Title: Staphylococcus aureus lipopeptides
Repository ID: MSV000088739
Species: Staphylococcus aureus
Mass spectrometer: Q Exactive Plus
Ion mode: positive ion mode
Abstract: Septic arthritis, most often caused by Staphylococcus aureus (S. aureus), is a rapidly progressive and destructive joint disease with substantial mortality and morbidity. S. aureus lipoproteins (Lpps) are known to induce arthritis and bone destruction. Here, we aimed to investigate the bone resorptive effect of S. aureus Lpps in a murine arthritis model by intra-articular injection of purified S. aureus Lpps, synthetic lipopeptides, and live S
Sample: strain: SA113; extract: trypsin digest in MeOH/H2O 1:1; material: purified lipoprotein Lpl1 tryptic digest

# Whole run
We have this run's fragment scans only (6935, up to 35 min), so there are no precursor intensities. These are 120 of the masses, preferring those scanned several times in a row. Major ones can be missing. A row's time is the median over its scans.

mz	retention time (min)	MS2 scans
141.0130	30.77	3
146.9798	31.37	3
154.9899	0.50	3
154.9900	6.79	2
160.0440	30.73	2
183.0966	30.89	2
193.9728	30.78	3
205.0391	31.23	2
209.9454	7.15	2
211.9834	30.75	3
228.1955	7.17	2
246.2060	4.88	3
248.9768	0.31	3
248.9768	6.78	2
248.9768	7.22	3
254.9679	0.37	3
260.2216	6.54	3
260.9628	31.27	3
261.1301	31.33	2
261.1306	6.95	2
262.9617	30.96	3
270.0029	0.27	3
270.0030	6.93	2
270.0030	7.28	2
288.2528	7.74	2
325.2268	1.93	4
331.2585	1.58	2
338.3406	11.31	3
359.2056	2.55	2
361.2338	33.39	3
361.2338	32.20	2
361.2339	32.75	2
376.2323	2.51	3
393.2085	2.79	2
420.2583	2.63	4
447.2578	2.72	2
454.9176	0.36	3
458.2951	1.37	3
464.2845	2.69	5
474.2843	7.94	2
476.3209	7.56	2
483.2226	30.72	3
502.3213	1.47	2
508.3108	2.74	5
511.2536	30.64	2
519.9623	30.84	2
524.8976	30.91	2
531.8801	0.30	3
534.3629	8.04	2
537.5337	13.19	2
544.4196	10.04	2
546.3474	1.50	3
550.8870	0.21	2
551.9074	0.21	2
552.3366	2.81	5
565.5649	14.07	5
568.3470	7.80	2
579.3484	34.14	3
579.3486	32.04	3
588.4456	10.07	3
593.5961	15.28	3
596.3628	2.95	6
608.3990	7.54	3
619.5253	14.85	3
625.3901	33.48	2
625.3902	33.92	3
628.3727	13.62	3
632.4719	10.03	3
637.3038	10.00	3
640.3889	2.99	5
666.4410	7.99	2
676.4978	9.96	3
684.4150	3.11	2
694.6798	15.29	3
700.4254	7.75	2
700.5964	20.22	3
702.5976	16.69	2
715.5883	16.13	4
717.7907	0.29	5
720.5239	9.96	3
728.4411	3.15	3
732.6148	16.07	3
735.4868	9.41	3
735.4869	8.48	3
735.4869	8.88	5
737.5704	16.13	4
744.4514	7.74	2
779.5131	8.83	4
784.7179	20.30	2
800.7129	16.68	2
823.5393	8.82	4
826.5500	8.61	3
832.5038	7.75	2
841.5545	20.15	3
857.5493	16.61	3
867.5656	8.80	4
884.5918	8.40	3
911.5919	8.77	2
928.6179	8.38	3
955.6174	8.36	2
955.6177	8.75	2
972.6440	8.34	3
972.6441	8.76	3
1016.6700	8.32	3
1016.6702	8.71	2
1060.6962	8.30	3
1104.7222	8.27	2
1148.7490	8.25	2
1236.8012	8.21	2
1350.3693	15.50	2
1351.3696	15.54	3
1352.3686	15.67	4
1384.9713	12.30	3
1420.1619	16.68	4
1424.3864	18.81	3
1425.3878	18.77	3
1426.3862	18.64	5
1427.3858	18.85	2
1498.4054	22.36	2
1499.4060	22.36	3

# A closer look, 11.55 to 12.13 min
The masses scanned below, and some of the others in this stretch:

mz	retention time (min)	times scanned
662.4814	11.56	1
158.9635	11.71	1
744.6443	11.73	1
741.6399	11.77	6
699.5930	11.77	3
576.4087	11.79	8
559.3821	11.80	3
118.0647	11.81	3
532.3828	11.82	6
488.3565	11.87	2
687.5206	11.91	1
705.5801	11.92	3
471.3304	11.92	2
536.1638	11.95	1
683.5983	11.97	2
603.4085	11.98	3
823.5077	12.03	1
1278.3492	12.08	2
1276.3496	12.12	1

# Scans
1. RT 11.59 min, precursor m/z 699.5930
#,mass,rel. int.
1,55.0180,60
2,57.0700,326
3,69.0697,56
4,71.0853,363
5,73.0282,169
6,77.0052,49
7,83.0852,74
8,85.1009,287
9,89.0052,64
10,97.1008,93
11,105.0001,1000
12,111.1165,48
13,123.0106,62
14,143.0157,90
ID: Ion formula probably C42H83O5S+. (p = 0.72).
Peak assignments:
- 55.0180 C3H3O+
- 57.0700 C4H9+
- 69.0697 C5H9+
- 71.0853 C5H11+
- 73.0282 C3H5O2+
- 77.0052 C2H5OS+
- 83.0852 C6H11+
- 85.1009 C6H13+
- 89.0052 C3H5OS+
- 97.1008 C7H13+
- 105.0001 C3H5O2S+
- 111.1165 C8H15+
- 123.0106 C3H7O3S+
- 143.0157 C6H7O2S+

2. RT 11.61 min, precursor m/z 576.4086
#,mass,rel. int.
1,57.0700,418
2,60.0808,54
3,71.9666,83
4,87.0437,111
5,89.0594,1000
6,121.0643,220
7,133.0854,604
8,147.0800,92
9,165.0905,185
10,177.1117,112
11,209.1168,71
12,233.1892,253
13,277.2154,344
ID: The ion is C30H58NO9+. (p = 1.00).
Peak assignments:
- 57.0700 C4H9+
- 87.0437 C4H7O2+
- 89.0594 C4H9O2+
- 121.0643 C8H9O+
- 133.0854 C6H13O3+
- 147.0800 C10H11O+
- 165.0905 C10H13O2+
- 177.1117 C8H17O4+
- 209.1168 C12H17O3+
- 233.1892 C16H25O+
- 277.2154 C18H29O2+

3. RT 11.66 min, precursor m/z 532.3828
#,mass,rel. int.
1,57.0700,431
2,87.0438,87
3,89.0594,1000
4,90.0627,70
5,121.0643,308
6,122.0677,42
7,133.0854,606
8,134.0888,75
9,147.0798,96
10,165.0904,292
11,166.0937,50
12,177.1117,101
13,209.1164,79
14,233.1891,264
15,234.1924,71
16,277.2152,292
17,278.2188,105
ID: Likely CC(C)(C)CC(C)(C)c1ccc(OCCOCCOCCOCCOCCOCCOCCO)cc1 (C28H50O8, [M+NH4]+). (p = 0.78). Likely class: Benzene and substituted derivatives.
Peak assignments:
- 57.0700 C4H9+ (piece *C(C)(C)C)
- 87.0438 C4H7O2+
- 121.0643 C8H9O+
- 147.0798 C10H11O+
- 165.0904 C10H13O2+
- 209.1164 C12H17O3+
- 233.1891 C16H25O+ (piece *CCOc1ccc(C(C)(C)CC(C)(C)C)cc1)
- 277.2152 C18H29O2+ (piece *CCOCCOc1ccc(C(C)(C)CC(C)(C)C)cc1)
Candidates for C28H50O8 [M+NH4]+, with the chance of each:
- CC(C)(C)CC(C)(C)c1ccc(OCCOCCOCCOCCOCCOCCOCCO)cc1 (0.78)
- not listed (0.22)

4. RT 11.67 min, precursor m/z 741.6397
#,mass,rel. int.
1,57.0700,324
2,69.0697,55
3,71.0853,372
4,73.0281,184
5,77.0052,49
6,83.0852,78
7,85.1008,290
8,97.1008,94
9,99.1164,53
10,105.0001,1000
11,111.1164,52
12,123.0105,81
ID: Formula candidates: C45H89O5S+ 0.30. Small ions: 111.1164 C8H15+, 99.1164 C7H15+, 97.1008 C7H13+, 85.1008 C6H13+, 83.0852 C6H11+, 73.0281 C3H5O2+, 71.0853 C5H11+, 69.0697 C5H9+, 57.0700 C4H9+.

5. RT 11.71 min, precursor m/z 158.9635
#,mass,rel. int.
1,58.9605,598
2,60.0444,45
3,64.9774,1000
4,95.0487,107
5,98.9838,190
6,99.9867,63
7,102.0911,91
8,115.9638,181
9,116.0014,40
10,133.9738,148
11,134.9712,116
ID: Not annotated.

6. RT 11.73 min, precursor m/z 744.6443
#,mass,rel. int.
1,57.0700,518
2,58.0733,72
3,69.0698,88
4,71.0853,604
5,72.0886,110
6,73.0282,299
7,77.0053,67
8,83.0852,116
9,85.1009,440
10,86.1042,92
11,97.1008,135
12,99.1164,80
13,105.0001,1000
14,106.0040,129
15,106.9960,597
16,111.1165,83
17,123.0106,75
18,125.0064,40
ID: Small ions: 111.1165 C8H15+, 99.1164 C7H15+, 97.1008 C7H13+, 85.1009 C6H13+, 83.0852 C6H11+, 73.0282 C3H5O2+, 71.0853 C5H11+, 69.0698 C5H9+, 57.0700 C4H9+.

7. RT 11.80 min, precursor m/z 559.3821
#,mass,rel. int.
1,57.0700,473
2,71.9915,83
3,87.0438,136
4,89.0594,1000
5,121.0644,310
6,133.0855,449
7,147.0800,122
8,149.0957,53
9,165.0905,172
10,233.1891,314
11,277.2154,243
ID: Likely Anapoe-X-114, CC(C)(C)CC(C)(C)c1ccc(OCCOCCOCCOCCOCCOCCOCCOCCO)cc1 (C30H54O9, [M+H]+). (p = 0.70). Likely class: Benzene and substituted derivatives.
Peak assignments:
- 57.0700 C4H9+ (piece *C(C)(C)C)
- 87.0438 C4H7O2+
- 89.0594 C4H9O2+ (piece *CCOCCO)
- 121.0644 C8H9O+
- 133.0855 C6H13O3+ (piece *CCOCCOCCO)
- 147.0800 C10H11O+
- 149.0957 C10H13O+
- 165.0905 C10H13O2+
- 233.1891 C16H25O+ (piece *CCOc1ccc(C(C)(C)CC(C)(C)C)cc1)
- 277.2154 C18H29O2+ (piece *CCOCCOc1ccc(C(C)(C)CC(C)(C)C)cc1)
Candidates for C30H54O9 [M+H]+, with the chance of each:
- Anapoe-X-114, CC(C)(C)CC(C)(C)c1ccc(OCCOCCOCCOCCOCCOCCOCCOCCO)cc1 (0.70)
- not listed (0.30)

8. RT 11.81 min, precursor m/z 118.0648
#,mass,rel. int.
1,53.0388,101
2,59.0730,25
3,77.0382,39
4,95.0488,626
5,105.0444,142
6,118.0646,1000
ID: Ion formula probably C8H8N+.

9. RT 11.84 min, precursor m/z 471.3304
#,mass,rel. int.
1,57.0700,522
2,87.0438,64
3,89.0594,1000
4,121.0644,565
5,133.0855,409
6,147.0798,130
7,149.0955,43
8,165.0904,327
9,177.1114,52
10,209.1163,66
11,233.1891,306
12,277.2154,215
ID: Tentatively CC(C)(C)CC(C)(C)c1ccc(OCCOCCOCCOCCOCCOCCO)cc1 (C26H46O7, [M+H]+). (p = 0.56). Likely class: Benzene and substituted derivatives.
Peak assignments:
- 57.0700 C4H9+
- 87.0438 C4H7O2+
- 121.0644 C8H9O+
- 147.0798 C10H11O+
- 149.0955 C10H13O+
- 165.0904 C10H13O2+
- 209.1163 C12H17O3+
- 233.1891 C16H25O+
- 277.2154 C18H29O2+
Candidates for C26H46O7 [M+H]+, with the chance of each:
- CC(C)(C)CC(C)(C)c1ccc(OCCOCCOCCOCCOCCOCCO)cc1 (0.56)
- not listed (0.44)

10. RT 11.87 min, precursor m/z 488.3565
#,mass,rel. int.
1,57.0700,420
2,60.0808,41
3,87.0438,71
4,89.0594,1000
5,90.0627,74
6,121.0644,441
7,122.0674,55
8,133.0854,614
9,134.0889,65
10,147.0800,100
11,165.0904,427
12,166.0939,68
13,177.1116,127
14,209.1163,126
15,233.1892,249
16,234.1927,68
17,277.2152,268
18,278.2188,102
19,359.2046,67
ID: Likely CC(C)(C)CC(C)(C)c1ccc(OCCOCCOCCOCCOCCOCCO)cc1 (C26H46O7, [M+NH4]+). (p = 0.76). Likely class: Benzene and substituted derivatives.
Peak assignments:
- 57.0700 C4H9+ (piece *C(C)(C)C)
- 87.0438 C4H7O2+
- 121.0644 C8H9O+
- 147.0800 C10H11O+
- 165.0904 C10H13O2+
- 209.1163 C12H17O3+
- 233.1892 C16H25O+ (piece *CCOc1ccc(C(C)(C)CC(C)(C)C)cc1)
- 359.2046 C18H31O7+ (piece *c1ccc(OCCOCCOCCOCCOCCOCCO)cc1)
Candidates for C26H46O7 [M+NH4]+, with the chance of each:
- CC(C)(C)CC(C)(C)c1ccc(OCCOCCOCCOCCOCCOCCO)cc1 (0.76)
- not listed (0.24)

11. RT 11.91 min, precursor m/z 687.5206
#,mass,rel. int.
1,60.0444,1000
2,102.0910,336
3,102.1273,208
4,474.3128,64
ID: Small ions: 102.1273 C6H16N+, 102.0910 C5H12NO+, 60.0444 C2H6NO+.

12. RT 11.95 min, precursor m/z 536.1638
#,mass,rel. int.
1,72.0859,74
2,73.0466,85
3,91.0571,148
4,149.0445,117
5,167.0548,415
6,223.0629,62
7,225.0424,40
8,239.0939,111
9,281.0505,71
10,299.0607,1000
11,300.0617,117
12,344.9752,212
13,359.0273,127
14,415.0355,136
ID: Reads as siloxane background ion. (p = 0.95)

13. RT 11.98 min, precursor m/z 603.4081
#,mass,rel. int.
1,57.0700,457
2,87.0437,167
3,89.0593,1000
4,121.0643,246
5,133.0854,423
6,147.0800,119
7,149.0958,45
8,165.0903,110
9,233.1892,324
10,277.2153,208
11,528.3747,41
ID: Tentatively Igepal CA, CC(C)(C)CC(C)(C)c1ccc(OCCOCCOCCOCCOCCOCCOCCOCCOCCO)cc1 (C32H58O10, [M+H]+). (p = 0.57). Likely class: Benzene and substituted derivatives.
Peak assignments:
- 57.0700 C4H9+
- 87.0437 C4H7O2+
- 89.0593 C4H9O2+
- 121.0643 C8H9O+
- 133.0854 C6H13O3+
- 147.0800 C10H11O+
- 149.0958 C10H13O+
- 165.0903 C10H13O2+
- 233.1892 C16H25O+
- 277.2153 C18H29O2+
Candidates for C32H58O10 [M+H]+, with the chance of each:
- Igepal CA, CC(C)(C)CC(C)(C)c1ccc(OCCOCCOCCOCCOCCOCCOCCOCCOCCO)cc1 (0.57)
- not listed (0.43)

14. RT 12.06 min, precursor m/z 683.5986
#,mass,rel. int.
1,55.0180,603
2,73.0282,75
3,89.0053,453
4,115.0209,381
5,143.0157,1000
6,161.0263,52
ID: Formula candidates: C42H83O4S+ 0.11. Small ions: 73.0282 C3H5O2+, 55.0180 C3H3O+.

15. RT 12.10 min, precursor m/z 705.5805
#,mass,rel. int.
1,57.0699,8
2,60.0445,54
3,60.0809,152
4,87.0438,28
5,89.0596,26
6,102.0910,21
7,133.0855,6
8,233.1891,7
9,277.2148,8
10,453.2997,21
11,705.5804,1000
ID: Small ions: 102.0910 C5H12NO+, 89.0596 C4H9O2+, 87.0438 C4H7O2+, 60.0809 C3H10N+, 60.0445 C2H6NO+, 57.0699 C4H9+. Commonly read as 89.0596 (polyethylene glycol unit), though other structures fit.

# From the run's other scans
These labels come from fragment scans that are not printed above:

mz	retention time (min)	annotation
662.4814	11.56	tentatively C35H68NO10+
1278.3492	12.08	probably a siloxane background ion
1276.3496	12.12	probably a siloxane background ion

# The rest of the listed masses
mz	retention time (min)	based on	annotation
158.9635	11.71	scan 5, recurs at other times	unassigned (perhaps background, or a peak's tail)
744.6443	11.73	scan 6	unassigned
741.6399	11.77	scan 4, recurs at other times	unassigned (perhaps background, or a peak's tail)
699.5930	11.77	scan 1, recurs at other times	tentatively C42H83O5S+ (perhaps background, or a peak's tail)
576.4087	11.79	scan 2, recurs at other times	C30H58NO9+ (perhaps background, or a peak's tail)
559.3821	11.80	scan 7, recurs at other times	likely Anapoe-X-114, C30H54O9 [M+H]+, usually a lab contaminant (perhaps background, or a peak's tail)
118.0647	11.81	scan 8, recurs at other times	tentatively C8H8N+ (perhaps background, or a peak's tail)
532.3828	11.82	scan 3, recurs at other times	likely CC(C)(C)CC(C)(C)c1ccc(OCCOCCOCCOCCOCCOCCOCCO)cc1, C28H50O8 [M+NH4]+, usually a lab contaminant (perhaps background, or a peak's tail)
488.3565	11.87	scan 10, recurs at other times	likely CC(C)(C)CC(C)(C)c1ccc(OCCOCCOCCOCCOCCOCCO)cc1, C26H46O7 [M+NH4]+, usually a lab contaminant (perhaps background, or a peak's tail)
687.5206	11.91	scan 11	unassigned
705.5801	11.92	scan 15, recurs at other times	unassigned (perhaps background, or a peak's tail)
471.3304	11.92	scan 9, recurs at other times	tentatively CC(C)(C)CC(C)(C)c1ccc(OCCOCCOCCOCCOCCOCCO)cc1, C26H46O7 [M+H]+, usually a lab contaminant (perhaps background, or a peak's tail)
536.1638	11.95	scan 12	probably a siloxane background ion
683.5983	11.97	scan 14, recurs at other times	unassigned (perhaps background, or a peak's tail)
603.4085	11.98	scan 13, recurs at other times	tentatively Igepal CA, C32H58O10 [M+H]+, usually a lab contaminant (perhaps background, or a peak's tail)
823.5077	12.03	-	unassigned